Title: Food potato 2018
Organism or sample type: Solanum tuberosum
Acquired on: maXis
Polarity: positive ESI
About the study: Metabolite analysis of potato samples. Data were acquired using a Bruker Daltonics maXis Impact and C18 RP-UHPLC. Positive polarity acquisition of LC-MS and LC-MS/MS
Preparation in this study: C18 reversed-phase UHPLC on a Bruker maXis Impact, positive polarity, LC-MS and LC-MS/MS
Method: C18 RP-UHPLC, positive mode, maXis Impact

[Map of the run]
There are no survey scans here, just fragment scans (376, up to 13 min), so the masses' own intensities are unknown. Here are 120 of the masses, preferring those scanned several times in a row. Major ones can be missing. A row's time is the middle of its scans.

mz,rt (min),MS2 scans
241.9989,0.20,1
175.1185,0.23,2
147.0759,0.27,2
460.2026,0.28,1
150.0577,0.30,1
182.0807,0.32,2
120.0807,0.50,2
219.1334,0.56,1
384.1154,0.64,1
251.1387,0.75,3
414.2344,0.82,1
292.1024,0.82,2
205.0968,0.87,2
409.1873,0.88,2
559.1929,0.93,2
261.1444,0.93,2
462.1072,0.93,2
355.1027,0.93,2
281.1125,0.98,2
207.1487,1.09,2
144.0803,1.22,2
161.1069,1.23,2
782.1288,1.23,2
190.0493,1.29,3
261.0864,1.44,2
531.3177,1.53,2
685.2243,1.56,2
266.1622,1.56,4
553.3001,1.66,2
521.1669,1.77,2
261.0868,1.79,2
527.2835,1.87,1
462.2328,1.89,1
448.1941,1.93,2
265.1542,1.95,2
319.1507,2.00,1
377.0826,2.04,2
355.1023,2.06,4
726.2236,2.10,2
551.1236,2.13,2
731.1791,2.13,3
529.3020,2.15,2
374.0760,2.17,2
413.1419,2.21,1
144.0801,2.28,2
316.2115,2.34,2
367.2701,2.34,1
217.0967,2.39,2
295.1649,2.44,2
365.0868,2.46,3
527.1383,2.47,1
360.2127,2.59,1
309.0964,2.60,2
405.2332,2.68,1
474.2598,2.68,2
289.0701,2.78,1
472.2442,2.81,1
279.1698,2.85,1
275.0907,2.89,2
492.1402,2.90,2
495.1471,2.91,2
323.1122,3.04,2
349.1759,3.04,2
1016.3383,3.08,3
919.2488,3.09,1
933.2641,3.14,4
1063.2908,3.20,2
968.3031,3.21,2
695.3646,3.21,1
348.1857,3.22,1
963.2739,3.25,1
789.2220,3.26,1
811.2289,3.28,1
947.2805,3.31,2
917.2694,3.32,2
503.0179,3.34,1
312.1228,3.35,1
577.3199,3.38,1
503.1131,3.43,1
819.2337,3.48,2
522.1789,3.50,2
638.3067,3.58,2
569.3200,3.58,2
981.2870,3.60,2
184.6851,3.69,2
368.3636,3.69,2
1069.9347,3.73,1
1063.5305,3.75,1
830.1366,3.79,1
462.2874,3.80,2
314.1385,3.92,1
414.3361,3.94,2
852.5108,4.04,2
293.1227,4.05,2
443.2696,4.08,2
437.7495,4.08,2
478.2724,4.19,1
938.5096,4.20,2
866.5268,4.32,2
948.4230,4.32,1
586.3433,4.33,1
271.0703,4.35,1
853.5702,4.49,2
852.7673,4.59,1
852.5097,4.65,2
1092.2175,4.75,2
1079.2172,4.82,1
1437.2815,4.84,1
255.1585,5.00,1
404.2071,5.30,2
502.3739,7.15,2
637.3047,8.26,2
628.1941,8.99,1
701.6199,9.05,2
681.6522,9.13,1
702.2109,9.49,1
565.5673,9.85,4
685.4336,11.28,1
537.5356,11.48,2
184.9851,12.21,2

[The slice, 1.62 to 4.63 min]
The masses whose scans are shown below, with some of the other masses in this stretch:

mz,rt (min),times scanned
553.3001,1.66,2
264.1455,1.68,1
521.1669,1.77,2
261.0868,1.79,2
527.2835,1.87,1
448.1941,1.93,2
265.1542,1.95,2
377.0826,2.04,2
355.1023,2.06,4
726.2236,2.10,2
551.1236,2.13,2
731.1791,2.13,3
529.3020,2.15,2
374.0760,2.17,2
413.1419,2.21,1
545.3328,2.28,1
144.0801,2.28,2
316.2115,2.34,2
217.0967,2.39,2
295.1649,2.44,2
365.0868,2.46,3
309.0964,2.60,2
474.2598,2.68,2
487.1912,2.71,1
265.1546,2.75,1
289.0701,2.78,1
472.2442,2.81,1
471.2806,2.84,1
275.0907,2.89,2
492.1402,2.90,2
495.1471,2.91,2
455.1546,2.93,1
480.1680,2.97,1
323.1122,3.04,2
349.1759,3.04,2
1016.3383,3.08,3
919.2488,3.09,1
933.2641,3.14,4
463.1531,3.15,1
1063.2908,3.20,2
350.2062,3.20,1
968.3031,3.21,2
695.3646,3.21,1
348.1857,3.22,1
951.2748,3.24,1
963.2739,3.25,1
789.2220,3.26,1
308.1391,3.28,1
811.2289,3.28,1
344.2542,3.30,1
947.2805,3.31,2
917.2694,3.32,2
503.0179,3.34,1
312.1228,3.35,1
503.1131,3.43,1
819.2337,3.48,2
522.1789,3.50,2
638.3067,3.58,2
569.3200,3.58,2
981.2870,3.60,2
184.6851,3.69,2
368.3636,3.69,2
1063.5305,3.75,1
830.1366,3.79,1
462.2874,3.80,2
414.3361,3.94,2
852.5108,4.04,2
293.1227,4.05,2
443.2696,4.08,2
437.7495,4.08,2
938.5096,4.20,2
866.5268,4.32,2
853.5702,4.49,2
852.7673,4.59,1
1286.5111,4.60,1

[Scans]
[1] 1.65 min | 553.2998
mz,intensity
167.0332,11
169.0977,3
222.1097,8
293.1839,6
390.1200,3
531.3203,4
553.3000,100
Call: [M+Na]+ of C28H42N4O6, probably Kukoamine A, O=C(CCc1ccc(O)c(O)c1)NCCCNCCCCNCCCNC(=O)CCc1ccc(O)c(O)c1. Likely class: Phenols. This ion alone may not settle the call.
Peak formulas, by exact mass:
553.3000 = C28H42N4NaO6+ precursor
222.1097 = C10H17NNaO3+

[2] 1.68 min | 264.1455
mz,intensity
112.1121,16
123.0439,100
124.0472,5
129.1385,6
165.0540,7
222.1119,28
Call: Formula candidates: C12H18N5O2+, score 0.64. The first would be C12H17N5O2 as [M+H]+. Assuming C12H18N5O2+: assigned ions: 123.0439 C7H7O2+, 112.1121 C7H14N+.

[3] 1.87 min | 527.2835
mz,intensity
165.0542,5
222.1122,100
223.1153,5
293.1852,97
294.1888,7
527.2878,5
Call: Best ion formula, uncertain: C28H39N4O6+.
Peak formulas, by exact mass:
527.2878 = C28H39N4O6+ precursor
293.1852 = C16H25N2O3+
222.1122 = C12H16NO3+
165.0542 = C9H9O3+

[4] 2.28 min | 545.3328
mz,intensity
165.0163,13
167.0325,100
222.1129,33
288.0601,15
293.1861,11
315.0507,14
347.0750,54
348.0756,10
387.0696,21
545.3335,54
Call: C29H45N4O6+; most likely C29H44N4O6 as [M+H]+. No structure assigned. Likely class: Phenols. This scan alone may not settle the call.
Peak formulas, by exact mass:
545.3335 = C29H45N4O6+ precursor
293.1861 = C16H25N2O3+
288.0601 = C13H10N3O5+
222.1129 = C12H16NO3+

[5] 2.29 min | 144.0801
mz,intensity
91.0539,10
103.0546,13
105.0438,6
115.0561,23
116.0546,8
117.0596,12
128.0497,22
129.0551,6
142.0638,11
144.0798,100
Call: The ion is C10H10N+. This scan alone may not settle the call.

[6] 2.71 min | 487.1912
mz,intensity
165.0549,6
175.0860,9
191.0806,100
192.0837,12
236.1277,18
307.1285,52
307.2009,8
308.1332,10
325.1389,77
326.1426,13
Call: C21H31N2O11+; most likely C21H30N2O11 as [M+H]+. No structure assigned. Likely class: Diazanaphthalenes.
Peak formulas, by exact mass:
325.1389 = C15H21N2O6+ (loss of C6H10O5)
307.2009 = C17H27N2O3+ (loss of C4H4O8)
307.1285 = C15H19N2O5+ (loss of C6H12O6)
236.1277 = C13H18NO3+
191.0806 = C10H11N2O2+
175.0860 = C10H11N2O+
165.0549 = C9H9O3+

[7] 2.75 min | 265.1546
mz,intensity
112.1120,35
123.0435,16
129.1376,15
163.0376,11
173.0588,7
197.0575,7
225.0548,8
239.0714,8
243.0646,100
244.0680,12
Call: Best ion formula, uncertain: C14H21N2O3+. The call may need more than this one scan. Much of the strong signal is not assigned to this ion.

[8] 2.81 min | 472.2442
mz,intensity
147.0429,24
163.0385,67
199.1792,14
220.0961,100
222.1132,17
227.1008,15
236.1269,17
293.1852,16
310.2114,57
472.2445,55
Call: Tentatively O=C(C=Cc1ccc(O)c(O)c1)NCCCNCCCCNC(=O)CCc1ccc(O)c(O)c1 (C25H33N3O6, [M+H]+). Likely class: Phenols.
Ranked candidates for C25H33N3O6 [M+H]+:
O=C(C=Cc1ccc(O)c(O)c1)NCCCNCCCCNC(=O)CCc1ccc(O)c(O)c1 0.61
other 0.39
Peak formulas, by exact mass:
472.2445 = C25H34N3O6+ precursor
310.2114 = C16H28N3O3+ (loss of C9H6O3)
293.1852 = C16H25N2O3+ (loss of C9H9NO3)
236.1269 = C13H18NO3+
227.1008 = C10H15N2O4+
222.1132 = C12H16NO3+
220.0961 = C12H14NO3+
199.1792 = C11H23N2O+
163.0385 = C9H7O3+
147.0429 = C9H7O2+

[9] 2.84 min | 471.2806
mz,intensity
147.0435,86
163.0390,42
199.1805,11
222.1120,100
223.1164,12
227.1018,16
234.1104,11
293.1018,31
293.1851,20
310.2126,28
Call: C22H39N4O7+; most likely C22H38N4O7 as [M+H]+. No structure assigned. This scan alone may not settle the call.
Peak formulas, by exact mass:
310.2126 = C16H28N3O3+ (loss of C6H11NO4)
293.1851 = C16H25N2O3+ (loss of C6H14N2O4)
227.1018 = C10H15N2O4+
222.1120 = C12H16NO3+
199.1805 = C11H23N2O+
163.0390 = C9H7O3+
147.0435 = C9H7O2+

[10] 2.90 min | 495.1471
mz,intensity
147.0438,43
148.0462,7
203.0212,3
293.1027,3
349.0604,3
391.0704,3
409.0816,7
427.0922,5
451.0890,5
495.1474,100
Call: Likely calcium adduct ion: CaC15H32N2O12Na+.

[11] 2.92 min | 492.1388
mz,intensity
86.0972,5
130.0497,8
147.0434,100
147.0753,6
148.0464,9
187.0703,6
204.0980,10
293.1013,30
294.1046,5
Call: By mass alone: 147.0753 C5H11N2O3+, 130.0497 C5H8NO3+.

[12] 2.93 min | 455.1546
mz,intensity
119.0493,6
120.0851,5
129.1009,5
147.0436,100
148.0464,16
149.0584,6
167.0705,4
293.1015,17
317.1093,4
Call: Best ion formula, uncertain: C21H27O11+.
Peak formulas, by exact mass:
317.1093 = C10H21O11+ (loss of C11H6)
293.1015 = C15H17O6+ (loss of C6H10O5)
167.0705 = C9H11O3+
149.0584 = C9H9O2+
147.0436 = C9H7O2+
119.0493 = C8H7O+

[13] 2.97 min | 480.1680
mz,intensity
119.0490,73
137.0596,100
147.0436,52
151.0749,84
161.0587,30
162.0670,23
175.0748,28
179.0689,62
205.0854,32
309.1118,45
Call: Best ion formula, uncertain: C23H30NO8S+.
Peak formulas, by exact mass:
309.1118 = C19H17O4+
205.0854 = C12H13O3+
179.0689 = C10H11O3+
175.0748 = C11H11O2+
162.0670 = C10H10O2+•
161.0587 = C10H9O2+
151.0749 = C9H11O2+
147.0436 = C9H7O2+
137.0596 = C8H9O2+
119.0490 = C8H7O+

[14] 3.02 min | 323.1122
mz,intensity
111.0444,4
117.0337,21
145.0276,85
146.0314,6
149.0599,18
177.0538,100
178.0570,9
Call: Tentatively COc1cc(C=CC(=O)OC2C(C)OC(O)C(O)C2O)ccc1O or a related isomer (C16H20O8, [M+H-H2O]+). Likely class: Cinnamic acids and derivatives.
Ranked candidates for C16H20O8 [M+H-H2O]+:
COc1cc(C=CC(=O)OC2C(C)OC(O)C(O)C2O)ccc1O 0.40
COc1cc(C=CC(=O)OC2C(O)C(C)OC(O)C2O)ccc1O 0.06
COc1cc(C=CC(=O)OC2C(O)OC(C)C(O)C2O)ccc1O 0.06
other 0.48
Peak formulas, by exact mass:
177.0538 = C10H9O3+ (loss of C6H10O4)
149.0599 = C9H9O2+ (loss of C7H10O5)
145.0276 = C9H5O2+ (loss of C7H14O5)
117.0337 = C8H5O+
111.0444 = C6H7O2+

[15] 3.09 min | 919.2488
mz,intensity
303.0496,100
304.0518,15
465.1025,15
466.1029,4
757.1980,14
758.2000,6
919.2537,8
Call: Tentatively Delphinidin-3-coumaroyl rutinoside-5-glucoside, CC1OC(OCC2OC(Oc3cc4c(OC5OC(CO)C(O)C(O)C5O)cc(O)cc4[o+]c3-c3cc(O)c(O)c(O)c3)C(O)C(O)C2O)C(O)C(O)C1OC(=O)C=Cc1ccc(O)cc1 or a related isomer (C42H47O23, [M]+). Likely class: Flavonoids.
Peak formulas, by exact mass:
919.2537 = C42H47O23+ precursor
757.1980 = C36H37O18+ (loss of C6H10O5)
465.1025 = C21H21O12+
303.0496 = C15H11O7+

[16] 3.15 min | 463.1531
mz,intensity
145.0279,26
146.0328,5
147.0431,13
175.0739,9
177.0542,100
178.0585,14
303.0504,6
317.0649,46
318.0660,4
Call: C22H27N2O7S+; most likely C22H26N2O7S as [M+H]+. No structure assigned. Likely class: Carboxylic acids and derivatives.
Ranked candidates for C22H26N2O7S [M+H]+:
COc1cc(C=CC(=O)NCC(SCC(N)C(=O)O)c2ccc(O)c(OC)c2)ccc1O (in silico) 0.14
other 0.86
Peak formulas, by exact mass:
317.0649 = C16H13O7+ (loss of C6H14N2S)
303.0504 = C15H11O7+ (loss of C7H16N2S)
177.0542 = C10H9O3+
175.0739 = C11H11O2+
147.0431 = C9H7O2+
145.0279 = C9H5O2+

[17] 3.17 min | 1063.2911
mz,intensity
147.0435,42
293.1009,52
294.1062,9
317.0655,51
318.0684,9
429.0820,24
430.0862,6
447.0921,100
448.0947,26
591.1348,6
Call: Best ion formula, uncertain: C48H55O27+. Likely class: Flavonoids.
Peak formulas, by exact mass:
591.1348 = C27H27O15+
447.0921 = C21H19O11+
429.0820 = C21H17O10+
317.0655 = C16H13O7+
293.1009 = C15H17O6+
147.0435 = C9H7O2+

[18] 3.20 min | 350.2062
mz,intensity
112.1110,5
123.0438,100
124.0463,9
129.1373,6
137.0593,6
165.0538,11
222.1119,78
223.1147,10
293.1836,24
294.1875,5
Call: By mass alone: 129.1373 C7H17N2+. Formula candidates: C18H28N3O4+, score 0.29.

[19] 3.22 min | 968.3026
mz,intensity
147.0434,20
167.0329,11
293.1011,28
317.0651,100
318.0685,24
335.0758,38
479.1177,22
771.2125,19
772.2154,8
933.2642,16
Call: Best ion formula, uncertain: C43H54NO24+.
Peak formulas, by exact mass:
933.2642 = C43H49O23+ (loss of H2O + NH3)
479.1177 = C22H23O12+
335.0758 = C16H15O8+
317.0651 = C16H13O7+
293.1011 = C15H17O6+
167.0329 = C8H7O4+
147.0434 = C9H7O2+

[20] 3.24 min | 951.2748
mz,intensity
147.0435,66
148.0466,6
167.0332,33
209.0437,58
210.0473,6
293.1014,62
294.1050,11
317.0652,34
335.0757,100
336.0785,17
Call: C43H51O24+; most likely C43H50O24 as [M+H]+. No structure assigned. Likely class: Flavonoids.
Peak formulas, by exact mass:
335.0757 = C16H15O8+
317.0652 = C16H13O7+
293.1014 = C15H17O6+
209.0437 = C10H9O5+
167.0332 = C8H7O4+
147.0435 = C9H7O2+

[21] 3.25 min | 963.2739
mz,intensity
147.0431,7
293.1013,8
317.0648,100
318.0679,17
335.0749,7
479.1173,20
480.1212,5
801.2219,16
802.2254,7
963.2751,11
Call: Tentatively COc1cc(C=CC(=O)OC2C(C)OC(OCC3OC(Oc4cc5c(OC6OC(CO)C(O)C(O)C6O)cc(O)cc5[o+]c4-c4cc(O)c(O)c(OC)c4)C(O)C(O)C3O)C(O)C2O)ccc1O or a related isomer (C44H51O24, [M]+). Likely class: Flavonoids.
Ranked candidates for C44H51O24 [M]+:
COc1cc(C=CC(=O)OC2C(C)OC(OCC3OC(Oc4cc5c(OC6OC(CO)C(O)C(O)C6O)cc(O)cc5[o+]c4-c4cc(O)c(O)c(OC)c4)C(O)C(O)C3O)C(O)C2O)ccc1O 0.33
COc1ccc(C=CC(=O)OC2C(C)OC(OCC3OC(Oc4cc5c(OC6OC(CO)C(O)C(O)C6O)cc(O)cc5[o+]c4-c4cc(O)c(O)c(OC)c4)C(O)C(O)C3O)C(O)C2O)cc1O 0.04
COc1cc(C=CC(=O)OC2C(O)C(C)OC(OC3C(CO)OC(Oc4cc5c(OC6OC(CO)C(O)C(O)C6O)cc(O)cc5[o+]c4-c4cc(O)c(O)c(OC)c4)C(O)C3O)C2O)ccc1O 0.04
other 0.59
Peak formulas, by exact mass:
963.2751 = C44H51O24+ precursor
801.2219 = C38H41O19+ (loss of C6H10O5)
479.1173 = C22H23O12+
335.0749 = C16H15O8+
317.0648 = C16H13O7+
293.1013 = C15H17O6+
147.0431 = C9H7O2+

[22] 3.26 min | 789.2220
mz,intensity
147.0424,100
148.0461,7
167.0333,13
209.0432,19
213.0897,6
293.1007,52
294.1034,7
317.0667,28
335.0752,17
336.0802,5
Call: The ion is C37H41O19+. Likely class: Flavonoids.
Peak formulas, by exact mass:
335.0752 = C16H15O8+
317.0667 = C16H13O7+
293.1007 = C15H17O6+
213.0897 = C14H13O2+
209.0432 = C10H9O5+
167.0333 = C8H7O4+

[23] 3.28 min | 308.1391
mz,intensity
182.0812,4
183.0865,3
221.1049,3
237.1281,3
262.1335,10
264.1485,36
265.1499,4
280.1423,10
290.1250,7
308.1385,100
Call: Neutral losses: CO2 to 264.1485, CH2O2 to 262.1335. Formula candidates: C18H18N3O2+, score 0.93. The first would be C18H17N3O2 as [M+H]+. Assuming C18H18N3O2+: fragment formulas: 280.1423 C17H18N3O+, 264.1485 C17H18N3+, 262.1335 C17H16N3+, 237.1281 C17H17O+.

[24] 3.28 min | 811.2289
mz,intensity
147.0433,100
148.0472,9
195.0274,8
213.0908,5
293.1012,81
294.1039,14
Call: Best ion formula, uncertain: C36H43O21+.
Peak formulas, by exact mass:
293.1012 = C15H17O6+
213.0908 = C14H13O2+
195.0274 = C9H7O5+
147.0433 = C9H7O2+

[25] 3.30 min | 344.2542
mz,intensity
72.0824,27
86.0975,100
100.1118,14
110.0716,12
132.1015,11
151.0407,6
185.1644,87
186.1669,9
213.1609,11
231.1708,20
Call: The ion is C17H34N3O4+. Likely class: Polypeptides.
Peak formulas, by exact mass:
231.1708 = C11H23N2O3+ (loss of C6H11NO)
185.1644 = C10H21N2O+ (loss of C7H13NO3)
132.1015 = C6H14NO2+
110.0716 = C5H8N3+
100.1118 = C6H14N+

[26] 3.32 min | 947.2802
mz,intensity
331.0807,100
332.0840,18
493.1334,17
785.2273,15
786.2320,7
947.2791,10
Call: Tentatively Malvidin-3-(p-coumaroyl)-rutinoside-5-glucoside, COc1cc(-c2[o+]c3cc(O)cc(OC4OC(CO)C(O)C(O)C4O)c3cc2OC2OC(COC3OC(C)C(OC(=O)C=Cc4ccc(O)cc4)C(O)C3O)C(O)C(O)C2O)cc(OC)c1O or a related isomer (C44H51O23, [M]+). Likely class: Flavonoids.
Peak formulas, by exact mass:
947.2791 = C44H51O23+ precursor
785.2273 = C38H41O18+ (loss of C6H10O5)
493.1334 = C23H25O12+
331.0807 = C17H15O7+

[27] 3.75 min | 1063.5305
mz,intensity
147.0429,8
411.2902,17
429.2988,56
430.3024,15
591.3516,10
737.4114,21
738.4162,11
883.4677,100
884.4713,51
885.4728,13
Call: C51H83O23+; most likely C51H84O24 as [M+H-H2O]+. No structure assigned. Likely class: Steroids and steroid derivatives. This scan alone may not settle the call.
Peak formulas, by exact mass:
884.4713 = C45H72O17+•
883.4677 = C45H71O17+ (loss of C6H12O6)
738.4162 = C39H62O13+•
591.3516 = C33H51O9+
429.2988 = C27H41O4+
411.2902 = C27H39O3+
147.0429 = C9H7O2+

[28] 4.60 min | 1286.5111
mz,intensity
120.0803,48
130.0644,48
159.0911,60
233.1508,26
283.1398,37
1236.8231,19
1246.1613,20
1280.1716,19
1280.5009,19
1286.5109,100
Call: By mass alone: 159.0911 C10H11N2+, 130.0644 C9H8N+, 120.0803 C8H10N+.

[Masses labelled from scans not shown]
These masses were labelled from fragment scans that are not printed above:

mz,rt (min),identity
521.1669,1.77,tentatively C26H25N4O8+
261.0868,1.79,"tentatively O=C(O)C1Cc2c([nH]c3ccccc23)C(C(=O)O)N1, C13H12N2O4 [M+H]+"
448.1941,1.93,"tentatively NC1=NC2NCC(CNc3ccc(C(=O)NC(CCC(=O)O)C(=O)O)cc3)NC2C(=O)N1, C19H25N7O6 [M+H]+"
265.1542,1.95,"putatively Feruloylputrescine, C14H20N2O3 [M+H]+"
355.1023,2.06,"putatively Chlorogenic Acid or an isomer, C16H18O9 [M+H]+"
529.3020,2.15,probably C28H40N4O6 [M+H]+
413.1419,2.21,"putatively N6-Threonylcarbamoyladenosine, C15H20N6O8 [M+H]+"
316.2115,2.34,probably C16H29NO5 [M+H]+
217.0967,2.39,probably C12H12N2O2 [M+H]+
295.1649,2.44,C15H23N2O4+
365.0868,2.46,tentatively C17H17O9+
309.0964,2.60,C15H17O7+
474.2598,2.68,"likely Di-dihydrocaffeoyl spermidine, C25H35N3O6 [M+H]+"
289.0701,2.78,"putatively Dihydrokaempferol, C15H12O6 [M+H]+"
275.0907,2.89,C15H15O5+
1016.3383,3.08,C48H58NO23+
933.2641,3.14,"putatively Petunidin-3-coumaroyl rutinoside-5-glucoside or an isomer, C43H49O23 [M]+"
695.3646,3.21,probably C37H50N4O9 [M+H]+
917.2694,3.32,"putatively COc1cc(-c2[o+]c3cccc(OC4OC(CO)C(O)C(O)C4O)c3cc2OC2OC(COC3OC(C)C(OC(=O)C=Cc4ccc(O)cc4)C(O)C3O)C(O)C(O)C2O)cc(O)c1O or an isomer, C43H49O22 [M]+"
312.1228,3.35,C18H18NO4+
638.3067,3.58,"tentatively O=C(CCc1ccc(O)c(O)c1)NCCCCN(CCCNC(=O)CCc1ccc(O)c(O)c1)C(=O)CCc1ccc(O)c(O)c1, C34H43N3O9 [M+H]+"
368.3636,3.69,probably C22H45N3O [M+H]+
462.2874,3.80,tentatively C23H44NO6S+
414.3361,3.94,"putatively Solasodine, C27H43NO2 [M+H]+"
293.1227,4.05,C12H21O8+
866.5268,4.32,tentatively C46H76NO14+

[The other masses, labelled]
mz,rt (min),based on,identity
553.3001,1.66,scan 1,"likely Kukoamine A, C28H42N4O6 [M+Na]+"
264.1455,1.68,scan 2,unknown
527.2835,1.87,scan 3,tentatively C28H39N4O6+
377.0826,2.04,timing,probably [M+Na]+ of the molecule that gives 355.1023 (putatively Chlorogenic Acid or an isomer)
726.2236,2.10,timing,probably [2M+NH4]+ of the molecule that gives 355.1023 (putatively Chlorogenic Acid or an isomer)
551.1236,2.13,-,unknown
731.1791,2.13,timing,probably [2M+Na]+ of the molecule that gives 355.1023 (putatively Chlorogenic Acid or an isomer)
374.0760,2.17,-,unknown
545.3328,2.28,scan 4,probably C29H44N4O6 [M+H]+
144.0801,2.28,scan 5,probably C10H10N+
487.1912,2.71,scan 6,probably C21H30N2O11 [M+H]+
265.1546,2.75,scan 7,tentatively C14H21N2O3+ (the spectrum may be mixed)
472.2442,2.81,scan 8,"tentatively O=C(C=Cc1ccc(O)c(O)c1)NCCCNCCCCNC(=O)CCc1ccc(O)c(O)c1, C25H33N3O6 [M+H]+"
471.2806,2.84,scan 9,probably C22H38N4O7 [M+H]+
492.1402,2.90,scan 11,unknown
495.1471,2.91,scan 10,probably a calcium adduct ion
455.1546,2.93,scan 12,tentatively C21H27O11+
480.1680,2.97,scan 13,tentatively C23H30NO8S+
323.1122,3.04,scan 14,"tentatively COc1cc(C=CC(=O)OC2C(C)OC(O)C(O)C2O)ccc1O or an isomer, C16H20O8 [M+H-H2O]+"
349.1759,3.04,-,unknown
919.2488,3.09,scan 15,"tentatively Delphinidin-3-coumaroyl rutinoside-5-glucoside or an isomer, C42H47O23 [M]+"
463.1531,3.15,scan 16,probably C22H26N2O7S [M+H]+
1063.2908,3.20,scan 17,tentatively C48H55O27+
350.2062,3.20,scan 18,unknown
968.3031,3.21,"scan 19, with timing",probably [M+NH4]+ of the molecule that gives 951.2748 (C43H50O24)
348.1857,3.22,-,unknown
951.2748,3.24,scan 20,probably C43H50O24 [M+H]+
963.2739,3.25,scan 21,"tentatively COc1cc(C=CC(=O)OC2C(C)OC(OCC3OC(Oc4cc5c(OC6OC(CO)C(O)C(O)C6O)cc(O)cc5[o+]c4-c4cc(O)c(O)c(OC)c4)C(O)C(O)C3O)C(O)C2O)ccc1O or an isomer, C44H51O24 [M]+"
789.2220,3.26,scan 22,C37H41O19+
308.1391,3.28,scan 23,unknown
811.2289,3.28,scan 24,tentatively C36H43O21+
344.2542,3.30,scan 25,C17H34N3O4+
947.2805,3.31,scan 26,"tentatively Malvidin-3-(p-coumaroyl)-rutinoside-5-glucoside or an isomer, C44H51O23 [M]+"
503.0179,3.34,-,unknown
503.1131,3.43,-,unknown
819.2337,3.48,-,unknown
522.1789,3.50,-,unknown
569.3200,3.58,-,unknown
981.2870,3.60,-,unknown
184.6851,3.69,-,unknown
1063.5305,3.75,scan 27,probably C51H84O24 [M+H-H2O]+
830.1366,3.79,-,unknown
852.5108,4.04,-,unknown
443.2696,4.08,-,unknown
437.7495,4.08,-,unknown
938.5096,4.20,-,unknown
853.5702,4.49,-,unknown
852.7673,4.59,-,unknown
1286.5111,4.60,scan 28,unknown

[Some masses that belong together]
- At 2.06 min, 4 masses probably come from one molecule, putatively Chlorogenic Acid or an isomer (C16H18O9): 355.1023 [M+H]+, 377.0826 [M+Na]+, 731.1791 [2M+Na]+ and 726.2236 [2M+NH4]+.
- At 3.24 min, 2 masses probably come from one molecule, C43H50O24: 951.2748 [M+H]+ and 968.3031 [M+NH4]+.